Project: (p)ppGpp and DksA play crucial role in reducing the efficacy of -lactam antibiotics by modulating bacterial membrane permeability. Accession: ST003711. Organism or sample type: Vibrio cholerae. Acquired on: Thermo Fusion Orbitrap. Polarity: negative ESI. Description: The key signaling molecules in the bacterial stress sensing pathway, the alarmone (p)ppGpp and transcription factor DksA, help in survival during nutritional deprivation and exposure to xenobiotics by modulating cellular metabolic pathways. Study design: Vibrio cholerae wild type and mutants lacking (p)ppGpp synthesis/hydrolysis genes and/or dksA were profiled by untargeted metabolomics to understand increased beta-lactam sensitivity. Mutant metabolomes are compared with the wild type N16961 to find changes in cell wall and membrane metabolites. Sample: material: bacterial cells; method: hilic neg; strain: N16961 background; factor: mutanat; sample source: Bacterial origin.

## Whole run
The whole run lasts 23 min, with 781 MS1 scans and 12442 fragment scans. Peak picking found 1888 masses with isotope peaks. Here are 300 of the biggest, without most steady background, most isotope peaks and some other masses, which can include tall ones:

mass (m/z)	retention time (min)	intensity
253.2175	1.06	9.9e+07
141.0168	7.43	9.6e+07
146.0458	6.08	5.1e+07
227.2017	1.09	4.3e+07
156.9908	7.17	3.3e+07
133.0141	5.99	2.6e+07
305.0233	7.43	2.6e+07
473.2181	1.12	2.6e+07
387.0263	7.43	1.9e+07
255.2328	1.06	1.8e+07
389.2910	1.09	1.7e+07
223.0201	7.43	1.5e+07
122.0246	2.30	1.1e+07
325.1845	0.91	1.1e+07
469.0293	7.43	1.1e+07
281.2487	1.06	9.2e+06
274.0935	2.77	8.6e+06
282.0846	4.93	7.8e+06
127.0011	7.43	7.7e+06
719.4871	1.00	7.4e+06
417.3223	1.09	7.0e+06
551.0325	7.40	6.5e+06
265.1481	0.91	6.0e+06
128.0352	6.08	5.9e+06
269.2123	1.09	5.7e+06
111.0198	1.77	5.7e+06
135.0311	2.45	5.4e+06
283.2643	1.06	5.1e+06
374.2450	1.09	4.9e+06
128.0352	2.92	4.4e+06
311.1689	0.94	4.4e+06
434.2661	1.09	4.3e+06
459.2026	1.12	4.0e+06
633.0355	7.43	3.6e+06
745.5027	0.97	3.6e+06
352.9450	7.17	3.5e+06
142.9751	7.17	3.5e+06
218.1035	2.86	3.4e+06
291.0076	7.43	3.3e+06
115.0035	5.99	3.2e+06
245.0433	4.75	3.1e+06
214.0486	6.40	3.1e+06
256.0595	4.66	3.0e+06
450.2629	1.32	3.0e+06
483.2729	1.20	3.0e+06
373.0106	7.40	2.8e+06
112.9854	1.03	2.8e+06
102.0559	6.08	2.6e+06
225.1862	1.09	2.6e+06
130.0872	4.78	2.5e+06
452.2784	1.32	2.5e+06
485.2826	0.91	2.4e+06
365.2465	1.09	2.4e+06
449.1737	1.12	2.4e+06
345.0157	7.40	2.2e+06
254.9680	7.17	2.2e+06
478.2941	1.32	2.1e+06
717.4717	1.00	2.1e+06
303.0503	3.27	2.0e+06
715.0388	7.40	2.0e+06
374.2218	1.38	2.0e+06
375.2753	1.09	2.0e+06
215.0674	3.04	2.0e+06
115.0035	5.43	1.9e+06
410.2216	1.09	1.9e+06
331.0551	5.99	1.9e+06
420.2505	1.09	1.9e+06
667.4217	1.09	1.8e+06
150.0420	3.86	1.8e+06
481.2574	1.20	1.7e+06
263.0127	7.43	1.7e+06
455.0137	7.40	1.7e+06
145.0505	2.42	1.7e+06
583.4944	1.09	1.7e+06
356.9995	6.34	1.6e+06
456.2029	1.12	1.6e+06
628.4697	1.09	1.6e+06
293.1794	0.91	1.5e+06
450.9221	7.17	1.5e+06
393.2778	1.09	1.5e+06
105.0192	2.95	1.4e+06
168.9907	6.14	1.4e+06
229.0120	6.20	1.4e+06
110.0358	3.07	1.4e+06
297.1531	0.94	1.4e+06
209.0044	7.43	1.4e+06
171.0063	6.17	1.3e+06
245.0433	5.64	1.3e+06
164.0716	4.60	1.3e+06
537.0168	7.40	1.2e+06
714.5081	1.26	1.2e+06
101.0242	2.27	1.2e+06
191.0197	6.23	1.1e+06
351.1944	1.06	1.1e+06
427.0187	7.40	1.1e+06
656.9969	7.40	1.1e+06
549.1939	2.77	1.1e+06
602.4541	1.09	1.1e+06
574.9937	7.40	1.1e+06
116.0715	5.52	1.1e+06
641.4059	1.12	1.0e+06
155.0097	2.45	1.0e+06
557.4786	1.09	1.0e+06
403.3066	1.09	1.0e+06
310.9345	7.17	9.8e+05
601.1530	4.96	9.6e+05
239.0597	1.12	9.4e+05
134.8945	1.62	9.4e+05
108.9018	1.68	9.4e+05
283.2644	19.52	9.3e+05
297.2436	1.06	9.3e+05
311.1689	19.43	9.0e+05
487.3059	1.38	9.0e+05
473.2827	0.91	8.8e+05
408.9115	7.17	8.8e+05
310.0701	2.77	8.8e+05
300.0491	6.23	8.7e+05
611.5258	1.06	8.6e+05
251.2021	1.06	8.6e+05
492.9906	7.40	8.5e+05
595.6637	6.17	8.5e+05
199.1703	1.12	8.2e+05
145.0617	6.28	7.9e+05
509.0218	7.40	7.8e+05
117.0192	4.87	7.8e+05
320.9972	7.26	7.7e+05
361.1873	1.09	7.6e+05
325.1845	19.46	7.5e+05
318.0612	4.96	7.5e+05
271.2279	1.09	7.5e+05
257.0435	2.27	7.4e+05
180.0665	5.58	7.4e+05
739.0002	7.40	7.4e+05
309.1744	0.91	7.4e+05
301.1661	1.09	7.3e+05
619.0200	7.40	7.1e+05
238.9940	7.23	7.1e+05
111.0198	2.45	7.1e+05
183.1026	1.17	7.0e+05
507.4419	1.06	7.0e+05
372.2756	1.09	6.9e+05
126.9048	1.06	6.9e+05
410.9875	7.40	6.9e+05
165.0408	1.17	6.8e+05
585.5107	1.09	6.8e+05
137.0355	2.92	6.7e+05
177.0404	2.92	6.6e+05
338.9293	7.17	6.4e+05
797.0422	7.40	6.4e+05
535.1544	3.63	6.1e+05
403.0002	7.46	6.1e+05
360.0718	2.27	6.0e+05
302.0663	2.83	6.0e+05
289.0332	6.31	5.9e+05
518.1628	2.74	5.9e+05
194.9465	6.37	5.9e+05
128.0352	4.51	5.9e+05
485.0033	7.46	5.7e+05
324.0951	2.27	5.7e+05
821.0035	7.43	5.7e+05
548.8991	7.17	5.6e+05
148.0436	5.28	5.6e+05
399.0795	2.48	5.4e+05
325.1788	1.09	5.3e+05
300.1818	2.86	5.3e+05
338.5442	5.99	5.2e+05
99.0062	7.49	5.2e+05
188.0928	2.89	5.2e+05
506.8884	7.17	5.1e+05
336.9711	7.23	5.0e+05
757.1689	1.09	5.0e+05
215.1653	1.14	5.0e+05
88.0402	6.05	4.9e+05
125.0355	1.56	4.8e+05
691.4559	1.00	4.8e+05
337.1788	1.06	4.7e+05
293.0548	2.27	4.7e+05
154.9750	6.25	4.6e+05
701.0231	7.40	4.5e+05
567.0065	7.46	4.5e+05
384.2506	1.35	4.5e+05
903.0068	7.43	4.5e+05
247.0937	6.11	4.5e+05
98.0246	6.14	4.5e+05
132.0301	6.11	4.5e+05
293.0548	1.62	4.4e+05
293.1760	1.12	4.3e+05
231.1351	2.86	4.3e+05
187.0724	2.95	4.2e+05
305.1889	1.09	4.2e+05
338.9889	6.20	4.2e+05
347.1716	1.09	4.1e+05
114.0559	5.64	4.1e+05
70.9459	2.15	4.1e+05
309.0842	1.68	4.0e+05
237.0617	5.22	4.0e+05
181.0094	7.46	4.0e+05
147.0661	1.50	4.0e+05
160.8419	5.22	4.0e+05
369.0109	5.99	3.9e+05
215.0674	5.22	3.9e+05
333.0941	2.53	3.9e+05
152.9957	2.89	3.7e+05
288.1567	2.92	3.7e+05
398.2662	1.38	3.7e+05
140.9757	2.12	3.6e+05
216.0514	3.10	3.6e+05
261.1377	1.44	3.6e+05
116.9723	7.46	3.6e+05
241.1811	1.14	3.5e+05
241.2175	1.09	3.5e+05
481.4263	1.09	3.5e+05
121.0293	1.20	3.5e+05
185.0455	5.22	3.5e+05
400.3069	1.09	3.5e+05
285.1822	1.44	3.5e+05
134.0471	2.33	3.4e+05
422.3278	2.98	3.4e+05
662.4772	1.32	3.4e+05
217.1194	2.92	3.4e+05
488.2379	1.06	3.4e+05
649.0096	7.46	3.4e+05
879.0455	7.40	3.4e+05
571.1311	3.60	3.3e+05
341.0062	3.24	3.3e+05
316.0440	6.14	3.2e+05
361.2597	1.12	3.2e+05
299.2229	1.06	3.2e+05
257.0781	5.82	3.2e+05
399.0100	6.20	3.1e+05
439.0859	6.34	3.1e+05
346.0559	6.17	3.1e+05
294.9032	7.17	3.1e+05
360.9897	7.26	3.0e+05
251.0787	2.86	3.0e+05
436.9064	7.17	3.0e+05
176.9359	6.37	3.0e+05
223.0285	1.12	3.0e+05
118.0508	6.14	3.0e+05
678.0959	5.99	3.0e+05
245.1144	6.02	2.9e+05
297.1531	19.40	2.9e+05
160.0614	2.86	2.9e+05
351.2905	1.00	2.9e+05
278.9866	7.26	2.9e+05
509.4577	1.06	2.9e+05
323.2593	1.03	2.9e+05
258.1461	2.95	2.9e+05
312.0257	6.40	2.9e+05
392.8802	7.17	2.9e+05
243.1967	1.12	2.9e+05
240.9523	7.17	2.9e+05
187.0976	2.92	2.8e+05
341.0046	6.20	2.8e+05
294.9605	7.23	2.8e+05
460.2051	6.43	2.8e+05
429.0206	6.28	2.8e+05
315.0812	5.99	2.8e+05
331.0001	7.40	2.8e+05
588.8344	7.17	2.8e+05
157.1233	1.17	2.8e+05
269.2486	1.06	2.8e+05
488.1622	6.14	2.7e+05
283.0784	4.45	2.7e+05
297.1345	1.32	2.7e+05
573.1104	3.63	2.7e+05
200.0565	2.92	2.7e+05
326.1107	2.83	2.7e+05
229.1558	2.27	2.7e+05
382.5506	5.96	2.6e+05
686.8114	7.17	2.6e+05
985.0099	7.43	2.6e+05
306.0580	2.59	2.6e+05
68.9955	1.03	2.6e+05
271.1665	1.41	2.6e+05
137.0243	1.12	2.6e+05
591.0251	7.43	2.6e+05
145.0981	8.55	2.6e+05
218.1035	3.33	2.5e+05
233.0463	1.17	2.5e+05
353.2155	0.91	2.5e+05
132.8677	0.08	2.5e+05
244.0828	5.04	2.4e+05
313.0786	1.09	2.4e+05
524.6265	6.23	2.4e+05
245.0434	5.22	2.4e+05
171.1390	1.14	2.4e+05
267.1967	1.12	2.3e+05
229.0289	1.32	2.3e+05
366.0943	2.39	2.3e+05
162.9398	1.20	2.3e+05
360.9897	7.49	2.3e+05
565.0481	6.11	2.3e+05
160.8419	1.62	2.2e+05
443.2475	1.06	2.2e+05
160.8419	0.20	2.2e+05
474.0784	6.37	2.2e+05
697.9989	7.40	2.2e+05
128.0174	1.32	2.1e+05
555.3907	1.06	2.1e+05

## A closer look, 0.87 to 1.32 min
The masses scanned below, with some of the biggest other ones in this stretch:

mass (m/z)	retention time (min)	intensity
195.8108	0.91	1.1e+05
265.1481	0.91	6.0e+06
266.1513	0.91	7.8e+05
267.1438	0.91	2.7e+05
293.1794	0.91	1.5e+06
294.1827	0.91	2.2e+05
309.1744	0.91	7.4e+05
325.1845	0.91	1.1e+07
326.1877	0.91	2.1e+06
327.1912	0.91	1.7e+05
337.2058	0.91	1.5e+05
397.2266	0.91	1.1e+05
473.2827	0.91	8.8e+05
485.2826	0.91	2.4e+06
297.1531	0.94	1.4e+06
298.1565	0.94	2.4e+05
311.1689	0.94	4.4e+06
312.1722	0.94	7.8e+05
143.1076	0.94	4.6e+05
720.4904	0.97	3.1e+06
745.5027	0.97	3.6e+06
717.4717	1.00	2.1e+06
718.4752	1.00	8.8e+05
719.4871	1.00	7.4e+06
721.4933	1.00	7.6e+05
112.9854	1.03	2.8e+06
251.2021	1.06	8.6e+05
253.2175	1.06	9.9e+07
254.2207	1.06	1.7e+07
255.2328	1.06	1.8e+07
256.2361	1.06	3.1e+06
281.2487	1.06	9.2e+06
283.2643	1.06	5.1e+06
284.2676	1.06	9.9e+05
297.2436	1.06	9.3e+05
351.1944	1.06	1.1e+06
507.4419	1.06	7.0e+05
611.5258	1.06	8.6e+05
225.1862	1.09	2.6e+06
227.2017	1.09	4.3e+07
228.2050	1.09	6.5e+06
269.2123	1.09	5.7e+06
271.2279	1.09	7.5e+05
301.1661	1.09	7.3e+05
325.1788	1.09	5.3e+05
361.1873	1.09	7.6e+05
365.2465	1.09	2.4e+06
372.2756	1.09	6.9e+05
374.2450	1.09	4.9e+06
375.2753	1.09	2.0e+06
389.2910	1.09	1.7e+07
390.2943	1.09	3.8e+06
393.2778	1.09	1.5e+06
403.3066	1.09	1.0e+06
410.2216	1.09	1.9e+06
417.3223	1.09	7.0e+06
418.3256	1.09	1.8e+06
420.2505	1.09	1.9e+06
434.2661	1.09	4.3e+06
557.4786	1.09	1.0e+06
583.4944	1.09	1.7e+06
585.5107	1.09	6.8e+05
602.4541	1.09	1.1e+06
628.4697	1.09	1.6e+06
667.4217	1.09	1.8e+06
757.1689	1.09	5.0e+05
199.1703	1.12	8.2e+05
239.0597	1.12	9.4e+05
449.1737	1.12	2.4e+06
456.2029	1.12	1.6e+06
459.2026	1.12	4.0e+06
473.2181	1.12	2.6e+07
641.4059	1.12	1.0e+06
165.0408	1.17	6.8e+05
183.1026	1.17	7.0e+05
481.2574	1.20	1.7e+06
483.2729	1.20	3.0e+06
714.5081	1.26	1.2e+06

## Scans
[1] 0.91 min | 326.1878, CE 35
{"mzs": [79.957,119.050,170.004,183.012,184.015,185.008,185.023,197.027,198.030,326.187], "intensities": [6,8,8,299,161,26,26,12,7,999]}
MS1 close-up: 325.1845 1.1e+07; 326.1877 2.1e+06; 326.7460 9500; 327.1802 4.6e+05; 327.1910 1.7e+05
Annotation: Tentatively 4-dodecan-6-ylbenzenesulfonic acid, CCCCCCC(CCCCC)c1ccc(S(=O)(=O)O)cc1 or a related isomer (C18H30O3S, [M-H]-). Likely class: Benzene and substituted derivatives. The selected precursor is its M+1 isotope peak.

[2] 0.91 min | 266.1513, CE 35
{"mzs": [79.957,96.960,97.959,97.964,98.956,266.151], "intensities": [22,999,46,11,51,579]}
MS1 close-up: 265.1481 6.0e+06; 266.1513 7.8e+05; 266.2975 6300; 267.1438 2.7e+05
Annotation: Likely Dodecyl sulfate, CCCCCCCCCCCCOS(=O)(=O)O or a close isomer (C12H26O4S, [M-H]-). Likely class: Organic sulfuric acids and derivatives. The selected precursor is its M+1 isotope peak.

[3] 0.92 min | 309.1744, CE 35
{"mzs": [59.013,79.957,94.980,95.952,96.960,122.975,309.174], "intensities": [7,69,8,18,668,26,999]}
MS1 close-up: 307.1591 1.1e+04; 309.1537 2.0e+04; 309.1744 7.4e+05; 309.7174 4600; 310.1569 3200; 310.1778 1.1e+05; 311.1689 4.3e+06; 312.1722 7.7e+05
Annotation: Likely C12-ae1s (tentative), CCCCCCCCCCCCOCCOS(=O)(=O)O or a close isomer (C14H30O5S, [M-H]-). Likely class: Organic sulfuric acids and derivatives.
Peaks:
96.960 = HO4S-
309.174 = C14H29O5S- precursor

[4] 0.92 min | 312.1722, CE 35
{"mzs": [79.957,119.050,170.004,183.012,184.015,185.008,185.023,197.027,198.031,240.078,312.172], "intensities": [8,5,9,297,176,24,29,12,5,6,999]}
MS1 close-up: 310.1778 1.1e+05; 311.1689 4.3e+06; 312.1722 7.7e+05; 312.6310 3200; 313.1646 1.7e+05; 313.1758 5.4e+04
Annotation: Ion C17H27O3S-, likely [M-H]- of C17H28O3S; structure open. Likely class: Benzene and substituted derivatives. The selected precursor is its M+1 isotope peak.

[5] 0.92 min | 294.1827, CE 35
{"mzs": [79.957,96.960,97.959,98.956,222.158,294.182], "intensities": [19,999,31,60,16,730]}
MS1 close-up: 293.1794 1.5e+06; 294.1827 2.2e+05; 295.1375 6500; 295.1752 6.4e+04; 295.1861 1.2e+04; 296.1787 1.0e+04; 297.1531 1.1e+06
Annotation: Tentatively 11-methyltridecyl hydrogen sulfate, CCC(C)CCCCCCCCCCOS(=O)(=O)O or a related isomer (C14H30O4S, [M-H]-). Likely class: Organic sulfuric acids and derivatives. The selected precursor is its M+1 isotope peak.

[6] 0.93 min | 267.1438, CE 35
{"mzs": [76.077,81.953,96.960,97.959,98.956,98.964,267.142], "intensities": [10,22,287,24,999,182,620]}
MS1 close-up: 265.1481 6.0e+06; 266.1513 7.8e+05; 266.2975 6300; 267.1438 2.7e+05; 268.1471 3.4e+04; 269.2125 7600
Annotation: Likely inorganic or metal-containing ion.

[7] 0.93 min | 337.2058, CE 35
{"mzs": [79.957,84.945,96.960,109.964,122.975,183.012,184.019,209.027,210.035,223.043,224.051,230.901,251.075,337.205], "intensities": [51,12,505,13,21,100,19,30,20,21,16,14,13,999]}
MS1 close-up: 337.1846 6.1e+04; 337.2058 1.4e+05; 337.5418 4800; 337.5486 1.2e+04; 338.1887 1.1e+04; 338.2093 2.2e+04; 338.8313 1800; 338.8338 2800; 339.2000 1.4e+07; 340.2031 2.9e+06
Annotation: Likely 2-tetradecoxyethyl hydrogen sulfate, CCCCCCCCCCCCCCOCCOS(=O)(=O)O or a close isomer (C16H34O5S, [M-H]-). Likely class: Organic sulfuric acids and derivatives.
Peaks:
96.960 = HO4S-
122.975 = C2H3O4S-
337.205 = C16H33O5S- precursor

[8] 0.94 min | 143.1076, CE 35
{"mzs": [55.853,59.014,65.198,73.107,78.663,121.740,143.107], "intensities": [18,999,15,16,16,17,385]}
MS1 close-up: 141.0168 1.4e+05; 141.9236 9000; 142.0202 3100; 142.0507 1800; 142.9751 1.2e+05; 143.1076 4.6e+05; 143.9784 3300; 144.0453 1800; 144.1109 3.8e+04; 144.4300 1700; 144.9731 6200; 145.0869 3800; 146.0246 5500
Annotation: Ion C8H15O2-, likely [M-H]- of C8H16O2; structure open. This scan alone may not settle the call.
Peaks:
59.014 = C2H3O2-
143.107 = C8H15O2- precursor
Structure candidates for C8H16O2 [M-H]-, most likely first:
0.22 Hexyl acetate, CCCCCCOC(C)=O
0.78 something else

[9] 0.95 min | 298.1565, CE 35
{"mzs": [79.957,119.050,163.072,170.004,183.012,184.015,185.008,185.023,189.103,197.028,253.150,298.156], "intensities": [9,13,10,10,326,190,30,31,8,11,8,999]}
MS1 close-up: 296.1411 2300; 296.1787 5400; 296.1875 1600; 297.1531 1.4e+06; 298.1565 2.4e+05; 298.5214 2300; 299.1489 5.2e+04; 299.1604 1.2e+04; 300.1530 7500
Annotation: Ion C16H25O3S-, likely [M-H]- of C16H26O3S; structure open. Likely class: Benzene and substituted derivatives. The selected precursor is its M+1 isotope peak.

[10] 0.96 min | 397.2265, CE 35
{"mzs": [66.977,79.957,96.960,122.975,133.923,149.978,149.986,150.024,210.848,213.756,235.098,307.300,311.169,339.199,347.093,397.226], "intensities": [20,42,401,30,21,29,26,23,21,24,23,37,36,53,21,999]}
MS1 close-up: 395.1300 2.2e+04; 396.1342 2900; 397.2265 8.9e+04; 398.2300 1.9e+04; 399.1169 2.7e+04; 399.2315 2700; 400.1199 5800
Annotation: Likely 2-tetradecoxyethyl hydrogen sulfate, CCCCCCCCCCCCCCOCCOS(=O)(=O)O or a close isomer (C16H34O5S, [M+CH3COO]-). Likely class: Organic sulfuric acids and derivatives. This ion alone may not settle the call.
Peaks:
96.960 = HO4S-
122.975 = C2H3O4S-
311.169 = C17H27O3S-
397.226 = C18H37O7S- precursor

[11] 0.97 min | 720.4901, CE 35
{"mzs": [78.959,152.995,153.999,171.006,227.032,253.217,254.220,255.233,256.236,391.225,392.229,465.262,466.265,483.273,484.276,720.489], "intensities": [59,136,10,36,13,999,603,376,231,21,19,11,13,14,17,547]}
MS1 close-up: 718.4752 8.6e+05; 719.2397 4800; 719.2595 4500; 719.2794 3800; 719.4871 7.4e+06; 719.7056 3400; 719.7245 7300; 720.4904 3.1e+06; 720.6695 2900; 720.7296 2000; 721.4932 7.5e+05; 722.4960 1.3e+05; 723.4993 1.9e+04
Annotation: Ion formula probably C38H72O10P-.

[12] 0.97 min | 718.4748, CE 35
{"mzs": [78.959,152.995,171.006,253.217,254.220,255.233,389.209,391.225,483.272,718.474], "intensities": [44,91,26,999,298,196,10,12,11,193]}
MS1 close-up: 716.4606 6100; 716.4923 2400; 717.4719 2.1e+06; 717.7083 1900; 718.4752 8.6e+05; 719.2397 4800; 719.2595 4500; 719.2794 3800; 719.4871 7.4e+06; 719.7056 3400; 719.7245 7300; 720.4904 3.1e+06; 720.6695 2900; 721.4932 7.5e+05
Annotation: Ion formula probably C38H70O10P-.

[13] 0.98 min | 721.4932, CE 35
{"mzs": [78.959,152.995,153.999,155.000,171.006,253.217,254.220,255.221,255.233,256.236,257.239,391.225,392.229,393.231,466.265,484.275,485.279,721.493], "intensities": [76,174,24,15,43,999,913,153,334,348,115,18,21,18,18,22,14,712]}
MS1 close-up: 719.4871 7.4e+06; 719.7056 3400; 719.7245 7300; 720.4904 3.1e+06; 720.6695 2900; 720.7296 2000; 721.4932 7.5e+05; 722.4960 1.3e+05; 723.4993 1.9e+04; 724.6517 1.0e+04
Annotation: Composition C38H72O10P-; not identified further. The selected precursor is its M+2 isotope peak.

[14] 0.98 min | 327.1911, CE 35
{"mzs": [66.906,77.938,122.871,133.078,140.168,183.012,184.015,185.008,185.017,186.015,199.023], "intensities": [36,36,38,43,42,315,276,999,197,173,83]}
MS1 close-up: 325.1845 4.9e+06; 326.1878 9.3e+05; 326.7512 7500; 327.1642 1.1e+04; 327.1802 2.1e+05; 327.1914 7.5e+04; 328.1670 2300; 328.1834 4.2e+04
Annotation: Ion formula probably C18H29O3S-. The selected precursor is its M+2 isotope peak. The spectrum may be mixed.

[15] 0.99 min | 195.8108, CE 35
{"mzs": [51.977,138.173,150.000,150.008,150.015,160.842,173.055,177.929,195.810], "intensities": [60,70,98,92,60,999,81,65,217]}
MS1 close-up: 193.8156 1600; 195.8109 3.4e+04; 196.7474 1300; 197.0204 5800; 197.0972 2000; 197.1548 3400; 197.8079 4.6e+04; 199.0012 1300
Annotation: Likely inorganic or metal-containing ion.

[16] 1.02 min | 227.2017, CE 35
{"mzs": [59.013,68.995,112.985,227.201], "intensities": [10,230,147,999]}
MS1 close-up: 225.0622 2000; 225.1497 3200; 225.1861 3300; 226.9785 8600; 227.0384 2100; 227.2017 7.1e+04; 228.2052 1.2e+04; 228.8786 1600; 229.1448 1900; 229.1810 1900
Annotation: Composition C14H27O2-; not identified further. This scan alone may not settle the call.

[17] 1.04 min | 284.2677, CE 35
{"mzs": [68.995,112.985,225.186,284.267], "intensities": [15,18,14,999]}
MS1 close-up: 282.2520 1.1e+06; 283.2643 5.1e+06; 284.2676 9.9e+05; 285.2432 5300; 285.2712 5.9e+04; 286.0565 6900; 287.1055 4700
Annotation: Composition C18H35O2-; not identified further. The selected precursor is its M+1 isotope peak.

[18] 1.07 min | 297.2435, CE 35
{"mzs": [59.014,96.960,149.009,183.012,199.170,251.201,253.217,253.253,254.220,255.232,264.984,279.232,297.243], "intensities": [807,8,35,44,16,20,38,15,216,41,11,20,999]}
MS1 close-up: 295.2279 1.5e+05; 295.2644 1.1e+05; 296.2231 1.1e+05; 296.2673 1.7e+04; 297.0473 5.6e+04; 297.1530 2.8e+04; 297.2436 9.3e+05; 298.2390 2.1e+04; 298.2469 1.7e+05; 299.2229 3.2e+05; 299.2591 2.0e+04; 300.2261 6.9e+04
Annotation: Ion C18H33O3-, likely [M-H]- of C18H34O3; structure open.
Peaks:
59.014 = C2H3O2-
253.217 = C16H29O2-
255.232 = C16H31O2-
297.243 = C18H33O3- precursor

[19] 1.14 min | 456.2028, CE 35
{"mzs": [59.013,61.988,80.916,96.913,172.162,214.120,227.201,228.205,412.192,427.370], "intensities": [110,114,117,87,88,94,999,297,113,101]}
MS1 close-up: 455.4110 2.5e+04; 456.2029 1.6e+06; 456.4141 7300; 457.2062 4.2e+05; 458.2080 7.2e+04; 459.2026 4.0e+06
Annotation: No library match. Formula candidates: C25H30NO7- 0.79.

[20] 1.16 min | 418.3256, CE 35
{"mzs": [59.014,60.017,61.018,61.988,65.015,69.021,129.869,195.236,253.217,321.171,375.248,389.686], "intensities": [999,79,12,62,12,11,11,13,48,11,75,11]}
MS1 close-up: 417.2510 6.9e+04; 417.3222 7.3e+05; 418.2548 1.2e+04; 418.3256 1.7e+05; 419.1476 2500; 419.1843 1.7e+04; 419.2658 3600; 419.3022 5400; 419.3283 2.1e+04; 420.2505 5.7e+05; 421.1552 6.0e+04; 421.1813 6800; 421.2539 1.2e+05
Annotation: Composition C23H45O6-; not identified further. The selected precursor is its M+1 isotope peak.

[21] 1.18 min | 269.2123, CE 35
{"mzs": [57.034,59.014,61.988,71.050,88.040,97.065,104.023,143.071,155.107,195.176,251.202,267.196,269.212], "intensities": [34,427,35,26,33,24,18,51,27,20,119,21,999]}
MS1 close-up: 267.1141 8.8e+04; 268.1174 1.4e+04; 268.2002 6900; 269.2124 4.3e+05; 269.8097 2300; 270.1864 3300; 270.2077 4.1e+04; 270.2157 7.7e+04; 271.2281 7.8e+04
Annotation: Tentatively the lipid FA 16:1;O (C16H30O3, [M-H]-).
Peaks:
57.034 = C3H5O-
59.014 = C2H3O2-
71.050 = C4H7O-
97.065 = C6H9O-
143.071 = C7H11O3-
155.107 = C9H15O2-
195.176 = C13H23O-
251.202 = C16H27O2-
269.212 = C16H29O3- precursor

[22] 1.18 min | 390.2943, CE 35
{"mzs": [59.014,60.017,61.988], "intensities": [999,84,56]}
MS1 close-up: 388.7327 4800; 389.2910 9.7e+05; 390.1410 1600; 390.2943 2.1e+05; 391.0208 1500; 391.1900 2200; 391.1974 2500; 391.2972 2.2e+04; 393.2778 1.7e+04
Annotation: Composition C21H41O6-; not identified further. The selected precursor is its M+1 isotope peak.

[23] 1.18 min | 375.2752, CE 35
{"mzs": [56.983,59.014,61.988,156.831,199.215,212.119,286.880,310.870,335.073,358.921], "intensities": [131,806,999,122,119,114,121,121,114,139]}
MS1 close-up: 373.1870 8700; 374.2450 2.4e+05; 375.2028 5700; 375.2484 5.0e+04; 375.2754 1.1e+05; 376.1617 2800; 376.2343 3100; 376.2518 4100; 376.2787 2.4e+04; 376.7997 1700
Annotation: Ion formula probably C20H39O6-.

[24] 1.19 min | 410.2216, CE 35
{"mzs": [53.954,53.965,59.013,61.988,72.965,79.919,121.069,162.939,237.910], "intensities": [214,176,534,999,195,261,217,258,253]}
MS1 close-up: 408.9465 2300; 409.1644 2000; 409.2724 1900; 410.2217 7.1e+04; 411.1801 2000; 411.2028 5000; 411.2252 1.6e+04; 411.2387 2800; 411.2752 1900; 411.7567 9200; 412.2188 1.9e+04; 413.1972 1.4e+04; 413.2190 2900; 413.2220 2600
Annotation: Ion formula probably C21H33ClN3O3-. This ion alone may not settle the call. Much of the strong signal is not assigned to this ion.

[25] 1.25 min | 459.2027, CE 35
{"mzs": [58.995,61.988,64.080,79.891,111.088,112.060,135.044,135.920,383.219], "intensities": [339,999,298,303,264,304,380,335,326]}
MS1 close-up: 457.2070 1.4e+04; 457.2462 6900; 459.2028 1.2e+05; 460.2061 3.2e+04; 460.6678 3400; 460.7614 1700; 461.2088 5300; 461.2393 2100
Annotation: Composition C25H31O8-; not identified further. This scan alone may not settle the call. Much of the strong signal is not assigned to this ion.

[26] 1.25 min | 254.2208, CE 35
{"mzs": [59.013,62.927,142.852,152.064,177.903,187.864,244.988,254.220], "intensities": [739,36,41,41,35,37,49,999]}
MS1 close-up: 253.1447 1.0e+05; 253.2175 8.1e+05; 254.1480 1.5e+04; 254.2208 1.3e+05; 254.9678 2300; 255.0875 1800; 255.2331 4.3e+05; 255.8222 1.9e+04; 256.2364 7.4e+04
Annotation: Composition C16H29O2-; not identified further. The selected precursor is its M+1 isotope peak.

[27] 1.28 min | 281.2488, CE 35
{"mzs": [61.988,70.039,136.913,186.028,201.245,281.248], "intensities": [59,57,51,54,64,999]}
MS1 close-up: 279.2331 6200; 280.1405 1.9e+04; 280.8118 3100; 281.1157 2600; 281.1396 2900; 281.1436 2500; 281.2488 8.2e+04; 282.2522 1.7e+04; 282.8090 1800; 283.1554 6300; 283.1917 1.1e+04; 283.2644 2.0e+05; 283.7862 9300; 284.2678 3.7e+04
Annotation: Ion formula probably C18H33O2-. This scan alone may not settle the call.

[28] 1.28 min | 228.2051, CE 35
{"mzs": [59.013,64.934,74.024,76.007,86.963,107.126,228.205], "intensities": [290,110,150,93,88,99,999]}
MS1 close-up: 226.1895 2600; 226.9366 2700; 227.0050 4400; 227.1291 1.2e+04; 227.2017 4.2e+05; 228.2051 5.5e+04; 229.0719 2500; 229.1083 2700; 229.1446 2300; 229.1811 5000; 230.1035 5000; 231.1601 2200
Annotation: Composition C14H27O2-; not identified further. The selected precursor is its M+1 isotope peak.

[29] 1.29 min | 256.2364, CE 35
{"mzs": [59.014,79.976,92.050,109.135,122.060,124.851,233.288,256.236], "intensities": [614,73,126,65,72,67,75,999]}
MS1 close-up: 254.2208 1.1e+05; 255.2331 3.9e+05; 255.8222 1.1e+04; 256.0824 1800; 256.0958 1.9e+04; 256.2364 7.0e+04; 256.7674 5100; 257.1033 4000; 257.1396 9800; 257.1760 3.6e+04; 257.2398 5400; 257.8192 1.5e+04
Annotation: Ion C16H31O2-, likely [M-H]- of C16H32O2; structure open. Likely class: Fatty Acyls. The selected precursor is its M+1 isotope peak.

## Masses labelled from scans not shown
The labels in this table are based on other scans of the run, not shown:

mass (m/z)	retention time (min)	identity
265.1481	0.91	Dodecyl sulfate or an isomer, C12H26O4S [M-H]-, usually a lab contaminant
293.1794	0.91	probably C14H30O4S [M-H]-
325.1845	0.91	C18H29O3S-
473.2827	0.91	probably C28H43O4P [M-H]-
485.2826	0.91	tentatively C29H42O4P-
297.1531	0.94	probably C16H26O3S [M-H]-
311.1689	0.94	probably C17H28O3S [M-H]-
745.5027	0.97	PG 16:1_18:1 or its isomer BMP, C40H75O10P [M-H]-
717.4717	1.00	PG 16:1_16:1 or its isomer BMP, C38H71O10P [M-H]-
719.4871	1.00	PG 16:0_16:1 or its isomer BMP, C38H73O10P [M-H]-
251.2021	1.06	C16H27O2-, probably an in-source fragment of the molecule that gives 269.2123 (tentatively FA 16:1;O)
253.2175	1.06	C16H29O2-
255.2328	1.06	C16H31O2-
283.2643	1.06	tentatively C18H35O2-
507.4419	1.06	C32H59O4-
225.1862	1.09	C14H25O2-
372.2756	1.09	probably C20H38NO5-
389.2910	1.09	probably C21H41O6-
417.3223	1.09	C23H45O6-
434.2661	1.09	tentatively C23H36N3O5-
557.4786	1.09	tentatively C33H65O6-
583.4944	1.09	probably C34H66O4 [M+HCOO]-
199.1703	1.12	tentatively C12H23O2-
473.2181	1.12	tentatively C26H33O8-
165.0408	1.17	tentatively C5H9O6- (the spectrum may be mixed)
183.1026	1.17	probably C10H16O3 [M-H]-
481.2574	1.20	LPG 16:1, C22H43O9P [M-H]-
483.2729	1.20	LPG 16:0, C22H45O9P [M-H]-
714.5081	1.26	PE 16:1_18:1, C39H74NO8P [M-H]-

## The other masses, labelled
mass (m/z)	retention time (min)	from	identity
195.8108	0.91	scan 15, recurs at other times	probably an inorganic or metal-containing ion (perhaps background, or a peak's tail)
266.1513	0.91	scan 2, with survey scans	probably an isotope peak of 265.1481
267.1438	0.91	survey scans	probably an isotope peak of 265.1481
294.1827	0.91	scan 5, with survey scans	probably an isotope peak of 293.1794
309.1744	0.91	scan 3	likely C12-ae1s (tentative) or an isomer, C14H30O5S [M-H]-, usually a lab contaminant
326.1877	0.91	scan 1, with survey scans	probably an isotope peak of 325.1845
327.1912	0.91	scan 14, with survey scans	probably an isotope peak of 325.1845
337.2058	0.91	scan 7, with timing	probably [M-H]- of the molecule that gives 397.2266 (likely 2-tetradecoxyethyl hydrogen sulfate or an isomer), usually a lab contaminant
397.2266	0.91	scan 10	likely 2-tetradecoxyethyl hydrogen sulfate or an isomer, C16H34O5S [M+CH3COO]-, usually a lab contaminant
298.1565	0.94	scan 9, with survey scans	probably an isotope peak of 297.1531
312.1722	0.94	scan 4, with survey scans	probably an isotope peak of 311.1689
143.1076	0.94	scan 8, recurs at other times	probably C8H16O2 [M-H]- (perhaps background, or a peak's tail)
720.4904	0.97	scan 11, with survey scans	probably an isotope peak of 719.4871
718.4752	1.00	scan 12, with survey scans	probably an isotope peak of 717.4717
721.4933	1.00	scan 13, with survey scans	probably an isotope peak of 719.4871
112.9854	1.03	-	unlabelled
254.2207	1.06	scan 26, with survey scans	probably an isotope peak of 253.2175
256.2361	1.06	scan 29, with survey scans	probably an isotope peak of 255.2328
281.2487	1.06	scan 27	tentatively C18H33O2-
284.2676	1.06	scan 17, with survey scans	probably an isotope peak of 283.2643
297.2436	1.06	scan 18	probably C18H34O3 [M-H]-
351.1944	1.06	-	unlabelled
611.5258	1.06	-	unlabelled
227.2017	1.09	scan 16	probably C14H27O2-
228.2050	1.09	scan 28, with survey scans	probably an isotope peak of 227.2017
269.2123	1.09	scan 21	tentatively FA 16:1;O, C16H30O3 [M-H]-
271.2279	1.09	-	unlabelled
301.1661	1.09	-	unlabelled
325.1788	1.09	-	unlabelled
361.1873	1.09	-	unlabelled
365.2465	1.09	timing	probably [M+Cl]- of the molecule that gives 389.2910 (C19H38O4)
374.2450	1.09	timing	probably [M-H]- of the molecule that gives 410.2216 (tentatively C21H33N3O3)
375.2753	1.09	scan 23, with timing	probably [M+HCOO]- of the molecule that gives 389.2910 (C19H38O4)
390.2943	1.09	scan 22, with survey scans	probably an isotope peak of 389.2910
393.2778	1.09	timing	probably [M+Cl]- of the molecule that gives 417.3223 (C21H42O4)
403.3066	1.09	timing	probably [M+HCOO]- of the molecule that gives 417.3223 (C21H42O4)
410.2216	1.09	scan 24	tentatively C21H33ClN3O3- (the spectrum may be mixed), which with 374.2450 and 420.2505 fits [M+Cl]- of C21H33N3O3
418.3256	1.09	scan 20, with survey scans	probably an isotope peak of 417.3223
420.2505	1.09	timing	probably [M+HCOO]- of the molecule that gives 410.2216 (tentatively C21H33N3O3)
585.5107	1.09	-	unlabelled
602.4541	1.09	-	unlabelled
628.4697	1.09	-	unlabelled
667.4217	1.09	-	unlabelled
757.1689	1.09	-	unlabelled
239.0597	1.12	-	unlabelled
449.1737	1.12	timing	probably [M+Cl]- of the molecule that gives 473.2181 (tentatively C24H30O6)
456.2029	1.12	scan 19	unlabelled
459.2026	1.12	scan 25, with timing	probably [M+HCOO]- of the molecule that gives 473.2181 (tentatively C24H30O6)
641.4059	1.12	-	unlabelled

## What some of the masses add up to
- At 0.91 min, 2 masses probably come from one molecule, likely 2-tetradecoxyethyl hydrogen sulfate or an isomer (C16H34O5S), usually a lab contaminant: 397.2266 [M+CH3COO]- and 337.2058 [M-H]-.
- At 1.09 min, 2 masses probably come from one molecule, tentatively FA 16:1;O (C16H30O3): 269.2123 [M-H]- and 251.2021 fragment.
- At 1.09 min, 3 masses probably come from one molecule, C21H33N3O3: 410.2216 [M+Cl]-, 374.2450 [M-H]- and 420.2505 [M+HCOO]-.
- At 1.09 min, 3 masses probably come from one molecule, C19H38O4: 389.2910 [M+CH3COO]-, 375.2753 [M+HCOO]- and 365.2465 [M+Cl]-.
- At 1.09 min, 3 masses probably come from one molecule, C21H42O4: 417.3223 [M+CH3COO]-, 403.3066 [M+HCOO]- and 393.2778 [M+Cl]-.
- At 1.12 min, 3 masses probably come from one molecule, C24H30O6: 473.2181 [M+CH3COO]-, 459.2026 [M+HCOO]- and 449.1737 [M+Cl]-.